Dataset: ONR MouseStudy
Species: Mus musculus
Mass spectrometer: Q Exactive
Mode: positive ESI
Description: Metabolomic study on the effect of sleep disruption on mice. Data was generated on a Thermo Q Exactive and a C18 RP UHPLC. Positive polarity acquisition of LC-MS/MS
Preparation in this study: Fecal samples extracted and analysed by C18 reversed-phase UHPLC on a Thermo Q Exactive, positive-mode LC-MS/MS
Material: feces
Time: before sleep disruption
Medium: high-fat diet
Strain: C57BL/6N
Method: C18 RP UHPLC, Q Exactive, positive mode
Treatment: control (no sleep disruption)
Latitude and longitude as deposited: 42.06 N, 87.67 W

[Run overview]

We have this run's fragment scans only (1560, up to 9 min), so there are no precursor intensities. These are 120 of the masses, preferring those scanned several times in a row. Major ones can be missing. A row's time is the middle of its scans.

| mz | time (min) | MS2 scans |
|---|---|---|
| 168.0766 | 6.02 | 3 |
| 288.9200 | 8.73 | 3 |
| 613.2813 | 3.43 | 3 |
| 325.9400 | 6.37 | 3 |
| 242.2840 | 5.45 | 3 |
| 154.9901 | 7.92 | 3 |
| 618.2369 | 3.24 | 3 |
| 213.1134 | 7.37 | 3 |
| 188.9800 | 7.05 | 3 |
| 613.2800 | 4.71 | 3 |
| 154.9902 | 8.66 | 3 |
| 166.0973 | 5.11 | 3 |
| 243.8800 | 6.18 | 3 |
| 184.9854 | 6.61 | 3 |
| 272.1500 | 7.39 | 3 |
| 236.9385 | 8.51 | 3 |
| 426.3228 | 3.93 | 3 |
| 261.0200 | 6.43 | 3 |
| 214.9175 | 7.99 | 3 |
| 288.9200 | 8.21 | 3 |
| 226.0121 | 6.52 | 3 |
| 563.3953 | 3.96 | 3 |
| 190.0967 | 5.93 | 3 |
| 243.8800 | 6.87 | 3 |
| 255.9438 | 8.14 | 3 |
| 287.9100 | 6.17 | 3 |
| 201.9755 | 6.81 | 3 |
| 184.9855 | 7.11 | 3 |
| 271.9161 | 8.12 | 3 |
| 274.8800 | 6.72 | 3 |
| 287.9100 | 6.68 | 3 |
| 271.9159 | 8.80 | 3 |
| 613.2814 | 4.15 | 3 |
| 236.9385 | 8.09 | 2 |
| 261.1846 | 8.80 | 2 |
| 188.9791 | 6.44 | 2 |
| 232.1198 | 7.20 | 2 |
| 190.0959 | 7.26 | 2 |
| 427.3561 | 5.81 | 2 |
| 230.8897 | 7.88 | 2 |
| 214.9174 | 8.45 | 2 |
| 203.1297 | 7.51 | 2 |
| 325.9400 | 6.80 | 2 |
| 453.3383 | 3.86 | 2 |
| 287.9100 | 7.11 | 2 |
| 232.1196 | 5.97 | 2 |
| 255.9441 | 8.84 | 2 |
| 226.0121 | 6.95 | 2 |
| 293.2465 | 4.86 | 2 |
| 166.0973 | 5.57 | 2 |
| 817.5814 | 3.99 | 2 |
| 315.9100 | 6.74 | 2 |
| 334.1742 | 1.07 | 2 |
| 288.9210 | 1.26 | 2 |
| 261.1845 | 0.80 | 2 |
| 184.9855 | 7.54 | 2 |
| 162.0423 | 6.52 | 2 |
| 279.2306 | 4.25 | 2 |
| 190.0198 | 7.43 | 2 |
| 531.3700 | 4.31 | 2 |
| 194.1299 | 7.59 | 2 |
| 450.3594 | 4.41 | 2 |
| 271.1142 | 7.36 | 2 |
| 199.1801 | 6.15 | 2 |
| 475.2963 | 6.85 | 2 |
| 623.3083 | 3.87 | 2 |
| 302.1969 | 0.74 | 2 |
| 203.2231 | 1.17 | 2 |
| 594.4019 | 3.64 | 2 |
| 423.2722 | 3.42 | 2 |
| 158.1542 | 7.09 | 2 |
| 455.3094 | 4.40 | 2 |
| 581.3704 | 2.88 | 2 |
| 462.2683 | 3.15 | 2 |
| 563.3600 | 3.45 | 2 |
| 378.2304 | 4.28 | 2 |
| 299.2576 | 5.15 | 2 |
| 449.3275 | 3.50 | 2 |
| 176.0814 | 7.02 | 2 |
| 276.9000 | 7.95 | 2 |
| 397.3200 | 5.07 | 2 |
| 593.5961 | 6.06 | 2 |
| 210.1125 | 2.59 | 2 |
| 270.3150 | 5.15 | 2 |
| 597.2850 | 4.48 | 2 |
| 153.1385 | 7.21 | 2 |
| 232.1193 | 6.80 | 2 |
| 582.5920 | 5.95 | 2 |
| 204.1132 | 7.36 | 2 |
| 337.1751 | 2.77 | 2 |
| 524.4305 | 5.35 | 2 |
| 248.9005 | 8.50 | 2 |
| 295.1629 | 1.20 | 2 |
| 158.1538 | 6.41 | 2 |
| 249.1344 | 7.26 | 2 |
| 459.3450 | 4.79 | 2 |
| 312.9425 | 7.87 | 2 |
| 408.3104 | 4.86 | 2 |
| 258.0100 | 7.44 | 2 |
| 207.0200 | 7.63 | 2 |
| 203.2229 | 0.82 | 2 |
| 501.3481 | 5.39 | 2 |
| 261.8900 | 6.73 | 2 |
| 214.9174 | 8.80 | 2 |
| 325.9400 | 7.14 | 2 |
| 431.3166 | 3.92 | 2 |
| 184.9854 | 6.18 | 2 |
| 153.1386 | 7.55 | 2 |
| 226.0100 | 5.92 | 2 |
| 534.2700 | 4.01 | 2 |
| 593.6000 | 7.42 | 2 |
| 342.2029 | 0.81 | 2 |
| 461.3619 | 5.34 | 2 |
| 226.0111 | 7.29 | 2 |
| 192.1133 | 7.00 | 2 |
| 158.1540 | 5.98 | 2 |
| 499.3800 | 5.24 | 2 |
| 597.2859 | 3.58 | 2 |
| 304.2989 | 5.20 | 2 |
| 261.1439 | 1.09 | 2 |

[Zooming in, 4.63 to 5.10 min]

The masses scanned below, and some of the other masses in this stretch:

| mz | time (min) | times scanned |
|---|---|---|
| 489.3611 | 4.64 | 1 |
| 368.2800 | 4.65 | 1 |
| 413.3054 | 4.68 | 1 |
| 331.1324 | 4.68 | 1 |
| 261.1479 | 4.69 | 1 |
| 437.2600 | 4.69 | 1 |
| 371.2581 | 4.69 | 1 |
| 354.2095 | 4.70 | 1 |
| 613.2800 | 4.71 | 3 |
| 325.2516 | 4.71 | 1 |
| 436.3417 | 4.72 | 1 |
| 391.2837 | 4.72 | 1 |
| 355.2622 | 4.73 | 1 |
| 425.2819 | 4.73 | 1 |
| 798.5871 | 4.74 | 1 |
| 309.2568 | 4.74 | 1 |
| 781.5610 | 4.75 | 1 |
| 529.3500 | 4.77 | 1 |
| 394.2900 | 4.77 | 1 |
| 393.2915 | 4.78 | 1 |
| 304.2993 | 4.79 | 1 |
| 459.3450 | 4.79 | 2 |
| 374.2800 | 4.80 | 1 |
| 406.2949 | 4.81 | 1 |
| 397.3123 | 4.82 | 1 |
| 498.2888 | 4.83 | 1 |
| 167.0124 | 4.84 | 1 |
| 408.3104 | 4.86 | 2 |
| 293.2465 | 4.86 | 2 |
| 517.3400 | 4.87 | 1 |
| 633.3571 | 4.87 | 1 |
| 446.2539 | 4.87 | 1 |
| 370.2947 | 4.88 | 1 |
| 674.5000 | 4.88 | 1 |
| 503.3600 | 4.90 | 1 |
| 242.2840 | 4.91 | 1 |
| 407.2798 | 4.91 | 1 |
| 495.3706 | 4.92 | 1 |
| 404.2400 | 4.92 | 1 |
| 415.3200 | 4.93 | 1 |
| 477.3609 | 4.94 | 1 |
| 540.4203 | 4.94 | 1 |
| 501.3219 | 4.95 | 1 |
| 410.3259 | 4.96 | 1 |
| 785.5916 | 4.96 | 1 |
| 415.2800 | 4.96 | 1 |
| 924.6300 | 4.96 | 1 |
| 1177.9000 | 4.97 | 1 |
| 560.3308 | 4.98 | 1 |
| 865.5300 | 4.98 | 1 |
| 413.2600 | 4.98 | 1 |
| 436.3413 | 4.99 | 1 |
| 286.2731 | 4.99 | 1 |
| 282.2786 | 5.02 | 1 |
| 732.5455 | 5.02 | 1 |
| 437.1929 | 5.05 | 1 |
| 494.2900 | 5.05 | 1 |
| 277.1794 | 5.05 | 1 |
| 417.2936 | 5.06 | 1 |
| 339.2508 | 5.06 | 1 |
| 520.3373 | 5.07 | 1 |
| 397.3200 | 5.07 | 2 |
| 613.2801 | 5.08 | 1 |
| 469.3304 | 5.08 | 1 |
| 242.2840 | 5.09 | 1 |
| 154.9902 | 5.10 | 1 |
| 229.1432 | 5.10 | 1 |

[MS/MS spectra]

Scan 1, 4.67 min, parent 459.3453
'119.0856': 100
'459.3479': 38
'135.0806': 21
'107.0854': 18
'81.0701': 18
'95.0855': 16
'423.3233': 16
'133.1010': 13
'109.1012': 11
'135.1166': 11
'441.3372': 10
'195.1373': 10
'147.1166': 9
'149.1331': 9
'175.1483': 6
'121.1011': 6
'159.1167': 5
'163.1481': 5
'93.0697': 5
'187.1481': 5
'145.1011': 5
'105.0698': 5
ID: Assigned product ions: 135.0806 C9H11O+, 119.0856 C9H11+. The ion is C29H47O4+. (p = 0.96).
Possible structures for C29H46O4 [M+H]+ (probability):
- CC1C2(O)CCC3C4CCC5(C)C6CC(C)(C(=O)O)CCC6(C)CCC5(C)C4CCC31CO2 (0.06)
- COC(=O)CCC(C)C1CCC2C3C(C(C)=O)CC4CC(C(C)=O)CCC4(C)C3CCC12C (0.05)
- COC(=O)CCC(C)C1CCC2C3CC=C4CC(OCC5COC5)CCC4(C)C3CCC12C (0.04)
- CC1(C)CCC23C=CC4(OO2)C(C)(CCC2C5(C)CC(O)C(O)C(C)(C)C5CCC24C)C3C1 (0.03)
- not listed (0.82)

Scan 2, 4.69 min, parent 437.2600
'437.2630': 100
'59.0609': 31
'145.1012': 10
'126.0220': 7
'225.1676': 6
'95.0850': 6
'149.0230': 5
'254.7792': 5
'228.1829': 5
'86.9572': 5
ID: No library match. No confident formula. Fragments with one fitting formula: 145.1012 C11H13+, 95.0850 C7H11+, 59.0609 C2H7N2+.

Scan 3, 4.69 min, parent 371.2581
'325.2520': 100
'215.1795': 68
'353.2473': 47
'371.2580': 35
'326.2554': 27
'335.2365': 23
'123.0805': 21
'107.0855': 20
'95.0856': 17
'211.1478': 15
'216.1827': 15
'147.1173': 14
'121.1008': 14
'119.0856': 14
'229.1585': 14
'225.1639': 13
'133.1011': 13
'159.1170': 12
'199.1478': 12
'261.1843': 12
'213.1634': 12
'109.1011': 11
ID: The ion is C24H35O3+. (p = 1.00)

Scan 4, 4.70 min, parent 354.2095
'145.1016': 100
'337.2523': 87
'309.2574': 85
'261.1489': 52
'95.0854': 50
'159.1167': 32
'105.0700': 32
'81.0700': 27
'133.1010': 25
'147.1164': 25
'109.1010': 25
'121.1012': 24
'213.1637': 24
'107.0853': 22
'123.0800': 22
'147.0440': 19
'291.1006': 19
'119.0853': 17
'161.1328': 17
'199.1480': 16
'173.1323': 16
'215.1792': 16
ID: Tentative composition C19H32NO3S+. (p = 0.80)

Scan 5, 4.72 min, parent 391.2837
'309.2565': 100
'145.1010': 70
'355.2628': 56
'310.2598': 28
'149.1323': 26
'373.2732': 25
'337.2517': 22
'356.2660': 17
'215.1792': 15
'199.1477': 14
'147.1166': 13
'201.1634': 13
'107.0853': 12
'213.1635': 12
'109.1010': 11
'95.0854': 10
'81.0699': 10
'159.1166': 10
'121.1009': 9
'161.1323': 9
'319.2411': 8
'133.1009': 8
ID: Fragments: 309.2565 C23H33+, 145.1010 C11H13+. 12-Ketolithocholic acid, C24H38O4, [M+H]+, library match (level 2). SMILES CC(CCC(=O)O)C1CCC2C3CCC4CC(O)CCC4(C)C3CC(=O)C12C. Belongs to Lipids and lipid-like molecules > Steroids and steroid derivatives.

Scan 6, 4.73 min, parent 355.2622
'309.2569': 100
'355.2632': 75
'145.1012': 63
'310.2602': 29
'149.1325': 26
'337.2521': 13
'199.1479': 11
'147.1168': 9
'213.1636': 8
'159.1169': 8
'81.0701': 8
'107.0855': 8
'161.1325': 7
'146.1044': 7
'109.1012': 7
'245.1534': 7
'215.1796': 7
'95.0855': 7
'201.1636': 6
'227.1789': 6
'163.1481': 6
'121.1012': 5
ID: Fragments: 337.2521 C24H33O+, 309.2569 C23H33+, 199.1479 C15H19+, 149.1325 C11H17+, 147.1168 C11H15+, 145.1012 C11H13+. The ion is C24H35O2+. (p = 1.00) Class: Steroids and steroid derivatives. May be an in-source fragment.

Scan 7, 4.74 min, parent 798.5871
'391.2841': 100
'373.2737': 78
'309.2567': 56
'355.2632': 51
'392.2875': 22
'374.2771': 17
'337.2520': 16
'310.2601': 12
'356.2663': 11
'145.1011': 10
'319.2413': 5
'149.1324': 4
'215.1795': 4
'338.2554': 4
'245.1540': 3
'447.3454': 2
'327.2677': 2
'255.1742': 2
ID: [2M+NH4]+ of C24H38O4; probably 12-Ketolithocholic acid, CC(CCC(=O)O)C1CCC2C3CCC4CC(O)CCC4(C)C3CC(=O)C12C or a near isomer. Another ion of the same compound would help confirm this. (p = 0.78)

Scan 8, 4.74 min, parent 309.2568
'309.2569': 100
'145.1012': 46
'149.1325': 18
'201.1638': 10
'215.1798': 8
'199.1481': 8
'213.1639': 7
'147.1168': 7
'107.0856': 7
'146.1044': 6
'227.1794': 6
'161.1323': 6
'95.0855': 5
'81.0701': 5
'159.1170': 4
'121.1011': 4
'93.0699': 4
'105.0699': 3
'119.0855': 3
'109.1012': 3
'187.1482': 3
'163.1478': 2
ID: The ion is C23H33+. May be an in-source fragment. (p = 0.93)

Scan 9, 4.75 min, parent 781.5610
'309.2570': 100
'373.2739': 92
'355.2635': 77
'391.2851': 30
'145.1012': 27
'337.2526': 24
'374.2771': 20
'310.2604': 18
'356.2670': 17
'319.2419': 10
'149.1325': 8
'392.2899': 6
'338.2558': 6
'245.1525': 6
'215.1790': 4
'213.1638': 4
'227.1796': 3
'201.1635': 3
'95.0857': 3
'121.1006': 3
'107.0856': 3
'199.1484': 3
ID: Elutes with scan 7, and together they fit one molecule, C24H38O4, as [2M+NH4]+ there and [2M+H]+ here. The ion is then C48H77O8+.

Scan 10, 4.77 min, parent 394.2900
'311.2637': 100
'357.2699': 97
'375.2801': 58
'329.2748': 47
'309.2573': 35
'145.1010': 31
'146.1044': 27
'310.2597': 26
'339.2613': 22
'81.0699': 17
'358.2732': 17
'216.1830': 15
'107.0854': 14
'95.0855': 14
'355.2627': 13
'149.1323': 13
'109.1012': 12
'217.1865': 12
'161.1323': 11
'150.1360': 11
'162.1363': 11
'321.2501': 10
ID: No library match. No confident formula. Fragments with one fitting formula: 149.1323 C11H17+, 145.1010 C11H13+, 107.0854 C8H11+, 95.0855 C7H11+, 81.0699 C6H9+.

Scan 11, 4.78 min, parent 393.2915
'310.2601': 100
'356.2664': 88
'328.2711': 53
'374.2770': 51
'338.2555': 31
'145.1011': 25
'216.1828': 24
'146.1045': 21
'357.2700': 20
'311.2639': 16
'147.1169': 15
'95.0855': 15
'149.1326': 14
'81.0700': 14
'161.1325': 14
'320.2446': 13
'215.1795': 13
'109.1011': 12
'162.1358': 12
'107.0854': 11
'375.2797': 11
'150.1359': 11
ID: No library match. No confident formula. Fragments with one fitting formula: 149.1326 C11H17+, 147.1169 C11H15+, 145.1011 C11H13+, 95.0855 C7H11+, 81.0700 C6H9+.

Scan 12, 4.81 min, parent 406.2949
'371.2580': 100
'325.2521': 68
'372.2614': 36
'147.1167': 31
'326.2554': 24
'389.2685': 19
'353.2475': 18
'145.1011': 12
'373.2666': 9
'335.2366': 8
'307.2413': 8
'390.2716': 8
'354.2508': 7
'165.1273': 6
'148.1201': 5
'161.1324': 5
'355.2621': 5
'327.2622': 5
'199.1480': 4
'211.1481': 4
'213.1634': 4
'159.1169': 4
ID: Assigned product ions: 371.2580 C24H35O3+, 325.2521 C23H33O+, 147.1167 C11H15+. C24H40NO4+; most likely C24H36O4 as [M+NH4]+. No structure assigned. (p = 0.98). Class: Steroids and steroid derivatives.
Possible structures for C24H36O4 [M+NH4]+ (probability):
- 3,12-Diketocholanic acid, CC(CCC(=O)O)C1CCC2C3CCC4CC(=O)CCC4(C)C3CC(=O)C12C (0.45)
- 3,7-Diketocholanic acid, CC(CCC(=O)O)C1CCC2C3C(=O)CC4CC(=O)CCC4(C)C3CCC12C (0.07)
- not listed (0.48)

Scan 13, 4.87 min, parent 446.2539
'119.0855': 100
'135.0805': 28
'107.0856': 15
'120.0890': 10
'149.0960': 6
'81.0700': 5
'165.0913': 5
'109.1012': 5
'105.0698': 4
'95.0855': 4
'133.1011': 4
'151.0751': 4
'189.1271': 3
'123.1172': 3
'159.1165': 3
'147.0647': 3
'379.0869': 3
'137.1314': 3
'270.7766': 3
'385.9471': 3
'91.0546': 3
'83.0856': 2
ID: C25H36NO6+; most likely C25H32O6 as [M+NH4]+. No structure assigned. (p = 0.86).
Possible structures for C25H32O6 [M+NH4]+ (probability):
- Cc1ccc(C2OC(C(O)CO)C3OC(c4ccc(C)c(C)c4)OC(C)C3O2)cc1C (0.13)
- Cc1ccc(C2OC3COC(c4ccc(C(C)C)cc4)OC3C(C(O)CO)O2)cc1C (0.09)
- Cc1ccc(C2OCC3OC(c4ccc(C(C)C)cc4)OC(C(O)CO)C3O2)cc1C (0.05)
- not listed (0.73)

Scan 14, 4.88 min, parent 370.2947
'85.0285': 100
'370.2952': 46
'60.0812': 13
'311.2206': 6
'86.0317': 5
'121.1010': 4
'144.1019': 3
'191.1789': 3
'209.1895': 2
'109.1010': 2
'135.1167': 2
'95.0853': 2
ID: Peaks explained: 311.2206 C18H31O4+, 85.0285 C4H5O2+, 60.0812 C3H10N+. CAR 14:1, C21H39NO4, [M+H]+; acylcarnitine by its class-specific fragments.

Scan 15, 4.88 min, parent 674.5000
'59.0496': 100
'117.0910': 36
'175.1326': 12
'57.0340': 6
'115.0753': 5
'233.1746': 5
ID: Assigned ions: 175.1326 C9H19O3+, 117.0910 C6H13O2+, 59.0496 C3H7O+. PPG (11), CC(O)COC(C)COC(C)COC(C)COC(C)COC(C)COC(C)COC(C)COC(C)COC(C)COC(C)CO; C33H68O12, [M+NH4]+. No standard was run. (p = 0.94). Class: Organooxygen compounds.
Possible structures for C33H68O12 [M+NH4]+ (probability):
- PPG (11), CC(O)COC(C)COC(C)COC(C)COC(C)COC(C)COC(C)COC(C)COC(C)COC(C)COC(C)CO (0.94)
- not listed (0.06)

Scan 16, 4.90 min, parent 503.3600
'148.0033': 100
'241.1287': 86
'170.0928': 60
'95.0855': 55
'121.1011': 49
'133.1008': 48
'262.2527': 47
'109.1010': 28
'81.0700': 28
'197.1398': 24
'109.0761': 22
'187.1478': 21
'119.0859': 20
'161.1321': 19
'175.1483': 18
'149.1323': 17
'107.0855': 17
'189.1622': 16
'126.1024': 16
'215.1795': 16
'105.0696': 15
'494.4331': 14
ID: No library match. No confident formula. Fragments with one fitting formula: 133.1008 C10H13+, 121.1011 C9H13+, 109.1010 C8H13+, 95.0855 C7H11+, 81.0700 C6H9+.

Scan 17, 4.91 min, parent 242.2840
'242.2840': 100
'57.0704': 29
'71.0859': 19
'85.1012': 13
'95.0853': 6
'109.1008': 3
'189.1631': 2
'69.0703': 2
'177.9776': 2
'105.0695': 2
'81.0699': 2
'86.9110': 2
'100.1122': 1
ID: Assigned ions: 85.1012 C6H13+, 71.0859 C5H11+, 69.0703 C5H9+, 57.0704 C4H9+. The ion is C16H36N+. (p = 1.00) Class: Organonitrogen compounds.

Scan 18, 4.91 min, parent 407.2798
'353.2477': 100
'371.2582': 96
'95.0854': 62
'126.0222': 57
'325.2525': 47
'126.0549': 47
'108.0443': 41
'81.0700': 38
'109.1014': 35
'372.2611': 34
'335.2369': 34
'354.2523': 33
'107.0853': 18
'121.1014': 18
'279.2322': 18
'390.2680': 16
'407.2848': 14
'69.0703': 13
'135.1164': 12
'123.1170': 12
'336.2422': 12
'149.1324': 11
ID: Assigned ions: 371.2582 C24H35O3+, 353.2477 C24H33O2+, 95.0854 C7H11+. C24H39O5+; most likely C24H38O5 as [M+H]+. No structure assigned. (p = 0.93) Class: Steroids and steroid derivatives.

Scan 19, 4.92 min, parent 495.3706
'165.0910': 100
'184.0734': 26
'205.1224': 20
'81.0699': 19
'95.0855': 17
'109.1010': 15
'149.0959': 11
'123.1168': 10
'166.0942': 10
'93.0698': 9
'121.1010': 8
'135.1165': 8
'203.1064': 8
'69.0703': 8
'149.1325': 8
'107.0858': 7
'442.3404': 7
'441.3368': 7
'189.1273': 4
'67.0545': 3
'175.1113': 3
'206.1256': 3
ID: Fragment formulas: 205.1224 C13H17O2+, 165.0910 C10H13O2+. C29H51O6+; most likely C29H50O6 as [M+H]+. No structure assigned. (p = 0.91) Class: Prenol lipids.

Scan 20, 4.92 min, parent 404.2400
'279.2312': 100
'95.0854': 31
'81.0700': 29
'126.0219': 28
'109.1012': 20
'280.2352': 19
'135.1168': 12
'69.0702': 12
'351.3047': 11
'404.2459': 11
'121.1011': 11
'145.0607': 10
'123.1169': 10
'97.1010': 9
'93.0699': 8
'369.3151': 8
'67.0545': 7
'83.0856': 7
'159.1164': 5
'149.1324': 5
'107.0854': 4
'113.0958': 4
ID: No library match. No confident formula. Fragments with one fitting formula: 135.1168 C10H15+, 109.1012 C8H13+, 95.0854 C7H11+, 81.0700 C6H9+, 69.0702 C5H9+.

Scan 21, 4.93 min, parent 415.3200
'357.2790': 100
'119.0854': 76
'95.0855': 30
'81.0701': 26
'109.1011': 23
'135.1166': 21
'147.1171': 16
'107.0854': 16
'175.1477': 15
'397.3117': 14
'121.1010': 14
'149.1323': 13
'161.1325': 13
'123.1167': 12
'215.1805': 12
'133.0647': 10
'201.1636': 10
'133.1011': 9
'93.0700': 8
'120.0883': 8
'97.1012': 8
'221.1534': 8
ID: Assigned product ions: 357.2790 C24H37O2+, 119.0854 C9H11+. The ion is C27H43O3+. (p = 1.00) Class: Steroids and steroid derivatives.

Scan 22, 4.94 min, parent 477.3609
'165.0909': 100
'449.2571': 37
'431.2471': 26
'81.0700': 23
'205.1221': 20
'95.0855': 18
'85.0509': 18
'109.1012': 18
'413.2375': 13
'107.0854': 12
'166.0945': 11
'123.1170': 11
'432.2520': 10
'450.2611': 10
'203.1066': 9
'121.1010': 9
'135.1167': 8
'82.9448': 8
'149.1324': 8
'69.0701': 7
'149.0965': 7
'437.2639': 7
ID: C29H49O5+; most likely C29H48O5 as [M+H]+. No structure assigned. (p = 0.91)

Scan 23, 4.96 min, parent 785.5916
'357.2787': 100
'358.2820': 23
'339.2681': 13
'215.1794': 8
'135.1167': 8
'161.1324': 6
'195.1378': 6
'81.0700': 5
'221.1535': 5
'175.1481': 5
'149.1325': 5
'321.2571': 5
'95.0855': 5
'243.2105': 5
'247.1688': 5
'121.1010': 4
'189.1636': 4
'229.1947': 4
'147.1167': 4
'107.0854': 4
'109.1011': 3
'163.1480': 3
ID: Fragment formulas: 357.2787 C24H37O2+, 339.2681 C24H35O+, 215.1794 C16H23+. The ion is C48H81O8+. (p = 1.00) Class: Steroids and steroid derivatives.

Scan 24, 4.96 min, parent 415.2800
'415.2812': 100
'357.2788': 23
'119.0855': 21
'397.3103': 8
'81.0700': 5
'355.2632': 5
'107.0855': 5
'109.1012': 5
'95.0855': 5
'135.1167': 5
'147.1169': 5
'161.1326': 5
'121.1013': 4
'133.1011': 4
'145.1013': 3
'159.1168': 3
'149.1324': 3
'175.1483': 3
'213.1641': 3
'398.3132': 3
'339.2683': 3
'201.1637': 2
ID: Peaks explained: 357.2788 C24H37O2+, 119.0855 C9H11+. [M+Na]+ of C24H40O4; best candidate, uncertain: Deoxycholic acid, CC(CCC(=O)O)C1CCC2C3CCC4CC(O)CCC4(C)C3CC(O)C12C. (p = 0.62).
Possible structures for C24H40O4 [M+Na]+ (probability):
- Deoxycholic acid, CC(CCC(=O)O)C1CCC2C3CCC4CC(O)CCC4(C)C3CC(O)C12C (0.62)
- not listed (0.38)

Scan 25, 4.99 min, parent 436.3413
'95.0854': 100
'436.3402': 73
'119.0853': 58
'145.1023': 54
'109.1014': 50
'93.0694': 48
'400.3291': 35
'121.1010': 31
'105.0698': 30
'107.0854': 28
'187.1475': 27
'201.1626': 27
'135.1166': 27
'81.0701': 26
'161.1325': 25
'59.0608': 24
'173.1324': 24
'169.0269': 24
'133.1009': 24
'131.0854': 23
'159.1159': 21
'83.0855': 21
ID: Fragment formulas: 119.0853 C9H11+, 109.1014 C8H13+, 95.0854 C7H11+. The ion is C26H46NO4+. (p = 0.95)

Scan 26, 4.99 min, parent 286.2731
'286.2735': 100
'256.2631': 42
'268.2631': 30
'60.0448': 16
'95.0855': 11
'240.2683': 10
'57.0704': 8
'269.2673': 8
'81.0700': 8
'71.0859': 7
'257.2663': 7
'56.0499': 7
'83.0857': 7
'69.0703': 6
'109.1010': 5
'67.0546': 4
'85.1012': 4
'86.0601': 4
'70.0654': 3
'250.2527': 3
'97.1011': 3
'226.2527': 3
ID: Assigned product ions: 268.2631 C17H34NO+, 256.2631 C16H34NO+, 95.0855 C7H11+, 60.0448 C2H6NO+. The ion is C17H36NO2+. (p = 1.00)

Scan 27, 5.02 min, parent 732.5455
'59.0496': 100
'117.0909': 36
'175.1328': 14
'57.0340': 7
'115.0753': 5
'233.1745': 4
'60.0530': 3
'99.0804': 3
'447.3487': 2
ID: Fragments: 175.1328 C9H19O3+, 117.0909 C6H13O2+, 59.0496 C3H7O+. PPG (12), CC(O)COC(C)COC(C)COC(C)COC(C)COC(C)COC(C)COC(C)COC(C)COC(C)COC(C)COC(C)CO; C36H74O13, [M+NH4]+. No standard was run. (p = 0.95). Class: Organooxygen compounds.
Possible structures for C36H74O13 [M+NH4]+ (probability):
- PPG (12), CC(O)COC(C)COC(C)COC(C)COC(C)COC(C)COC(C)COC(C)COC(C)COC(C)COC(C)COC(C)CO (0.95)
- not listed (0.05)

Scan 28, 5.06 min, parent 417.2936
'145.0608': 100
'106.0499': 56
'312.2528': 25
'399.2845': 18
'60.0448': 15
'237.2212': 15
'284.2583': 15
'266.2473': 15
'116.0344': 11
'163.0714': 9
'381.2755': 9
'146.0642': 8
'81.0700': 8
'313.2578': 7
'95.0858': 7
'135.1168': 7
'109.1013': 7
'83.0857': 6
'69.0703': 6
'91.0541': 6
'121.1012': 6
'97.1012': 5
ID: Peaks explained: 399.2845 C21H39N2O5+, 312.2528 C18H34NO3+, 145.0608 C5H9N2O3+, 106.0499 C3H8NO3+. C21H41N2O6+; most likely C21H40N2O6 as [M+H]+. No structure assigned. (p = 1.00).
Possible structures for C21H40N2O6 [M+H]+ (probability):
- CCCCCCCCCCCCCC(O)CC(=O)NCC(=O)NC(CO)C(=O)O (in silico) (0.15)
- CC(C)CCCCCCCCCCC(O)CC(=O)NCC(=O)NC(CO)C(=O)O (in silico) (0.06)
- not listed (0.79)

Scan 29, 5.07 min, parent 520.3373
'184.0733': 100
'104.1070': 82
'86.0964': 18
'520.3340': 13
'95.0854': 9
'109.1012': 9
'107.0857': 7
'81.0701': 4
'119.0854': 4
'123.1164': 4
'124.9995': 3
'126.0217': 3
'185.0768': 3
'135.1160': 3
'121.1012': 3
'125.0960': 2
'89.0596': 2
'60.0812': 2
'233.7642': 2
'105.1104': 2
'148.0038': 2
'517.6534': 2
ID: Fragment formulas: 184.0733 C5H15NO4P+, 104.1070 C5H14NO+. lysophosphatidylcholine; LPC 18:2; C26H50NO7P; [M+H]+.

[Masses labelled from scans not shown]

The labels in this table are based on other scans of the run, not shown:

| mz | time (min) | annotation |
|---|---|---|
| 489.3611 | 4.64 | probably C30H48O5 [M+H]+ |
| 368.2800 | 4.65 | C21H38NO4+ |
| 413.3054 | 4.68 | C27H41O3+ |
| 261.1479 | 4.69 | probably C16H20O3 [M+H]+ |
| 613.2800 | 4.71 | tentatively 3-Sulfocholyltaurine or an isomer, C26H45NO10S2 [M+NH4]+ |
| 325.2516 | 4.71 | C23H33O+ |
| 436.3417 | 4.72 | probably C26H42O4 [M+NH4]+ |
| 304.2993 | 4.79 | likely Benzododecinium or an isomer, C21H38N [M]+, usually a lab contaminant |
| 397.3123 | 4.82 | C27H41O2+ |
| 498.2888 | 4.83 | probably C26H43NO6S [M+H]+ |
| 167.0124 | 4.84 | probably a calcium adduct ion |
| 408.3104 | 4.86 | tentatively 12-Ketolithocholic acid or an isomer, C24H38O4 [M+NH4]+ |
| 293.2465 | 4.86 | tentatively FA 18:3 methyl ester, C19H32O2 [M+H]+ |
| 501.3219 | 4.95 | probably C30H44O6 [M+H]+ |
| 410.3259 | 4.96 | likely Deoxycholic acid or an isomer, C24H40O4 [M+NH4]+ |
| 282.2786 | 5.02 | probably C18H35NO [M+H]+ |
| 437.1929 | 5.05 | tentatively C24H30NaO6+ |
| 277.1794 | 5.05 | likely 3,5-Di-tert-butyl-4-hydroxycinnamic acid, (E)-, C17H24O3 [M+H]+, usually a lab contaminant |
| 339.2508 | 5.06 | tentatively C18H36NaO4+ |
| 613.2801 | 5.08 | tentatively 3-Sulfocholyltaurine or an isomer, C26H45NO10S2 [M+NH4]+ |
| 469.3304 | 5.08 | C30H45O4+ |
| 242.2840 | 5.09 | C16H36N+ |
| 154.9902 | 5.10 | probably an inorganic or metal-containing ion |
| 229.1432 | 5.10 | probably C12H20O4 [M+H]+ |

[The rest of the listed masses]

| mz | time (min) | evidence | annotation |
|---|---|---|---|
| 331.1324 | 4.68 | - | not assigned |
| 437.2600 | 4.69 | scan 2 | not assigned |
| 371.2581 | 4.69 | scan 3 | C24H35O3+ |
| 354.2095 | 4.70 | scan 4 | tentatively C19H32NO3S+ |
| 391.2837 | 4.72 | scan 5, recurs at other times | putatively 12-Ketolithocholic acid, C24H38O4 [M+H]+ (perhaps background, or a peak's tail) |
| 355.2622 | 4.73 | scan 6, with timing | probably [M+H-2H2O]+ of the molecule that gives 798.5871 (likely 12-Ketolithocholic acid or an isomer) |
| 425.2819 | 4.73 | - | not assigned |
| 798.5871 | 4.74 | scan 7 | likely 12-Ketolithocholic acid or an isomer, C24H38O4 [2M+NH4]+ |
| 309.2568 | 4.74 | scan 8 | probably C23H33+ |
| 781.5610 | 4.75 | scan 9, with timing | probably [2M+H]+ of the molecule that gives 798.5871 (likely 12-Ketolithocholic acid or an isomer) |
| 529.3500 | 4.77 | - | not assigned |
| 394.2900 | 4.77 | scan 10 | not assigned |
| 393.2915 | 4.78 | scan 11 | not assigned |
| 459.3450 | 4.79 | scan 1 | C29H47O4+ |
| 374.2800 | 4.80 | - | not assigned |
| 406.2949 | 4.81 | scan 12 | probably C24H36O4 [M+NH4]+ |
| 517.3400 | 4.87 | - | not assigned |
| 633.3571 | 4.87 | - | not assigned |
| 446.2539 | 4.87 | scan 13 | probably C25H32O6 [M+NH4]+ |
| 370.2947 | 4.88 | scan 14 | CAR 14:1, C21H39NO4 [M+H]+ |
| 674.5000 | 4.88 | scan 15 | PPG (11), C33H68O12 [M+NH4]+, usually a lab contaminant |
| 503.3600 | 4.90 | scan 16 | not assigned |
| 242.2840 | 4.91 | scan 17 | C16H36N+ |
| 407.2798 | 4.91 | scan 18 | probably C24H38O5 [M+H]+ |
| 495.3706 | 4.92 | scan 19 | probably C29H50O6 [M+H]+ |
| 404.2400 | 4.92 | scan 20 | not assigned |
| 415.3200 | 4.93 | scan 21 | C27H43O3+ |
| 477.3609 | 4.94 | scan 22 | probably C29H48O5 [M+H]+ |
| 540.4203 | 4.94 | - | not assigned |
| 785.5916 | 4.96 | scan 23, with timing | probably [2M+H]+ of the molecule that gives 410.3259 (likely Deoxycholic acid or an isomer) |
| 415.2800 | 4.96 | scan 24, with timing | probably [M+Na]+ of the molecule that gives 410.3259 (likely Deoxycholic acid or an isomer) |
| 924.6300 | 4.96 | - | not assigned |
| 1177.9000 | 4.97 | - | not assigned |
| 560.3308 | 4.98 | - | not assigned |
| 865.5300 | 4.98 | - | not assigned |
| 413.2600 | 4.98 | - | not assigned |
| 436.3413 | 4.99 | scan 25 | C26H46NO4+ |
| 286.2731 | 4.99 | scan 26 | C17H36NO2+ |
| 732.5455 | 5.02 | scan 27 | PPG (12), C36H74O13 [M+NH4]+, usually a lab contaminant |
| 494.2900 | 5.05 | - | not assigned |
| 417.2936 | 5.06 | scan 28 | probably C21H40N2O6 [M+H]+ |
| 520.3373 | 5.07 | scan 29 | LPC 18:2, C26H50NO7P [M+H]+ |
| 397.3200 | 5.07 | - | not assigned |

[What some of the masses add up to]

- At 4.74 min, 3 masses probably come from one molecule, likely 12-Ketolithocholic acid or an isomer (C24H38O4): 798.5871 [2M+NH4]+, 355.2622 [M+H-2H2O]+ and 781.5610 [2M+H]+.
- At 4.96 min, 3 masses probably come from one molecule, likely Deoxycholic acid or an isomer (C24H40O4): 410.3259 [M+NH4]+, 415.2800 [M+Na]+ and 785.5916 [2M+H]+.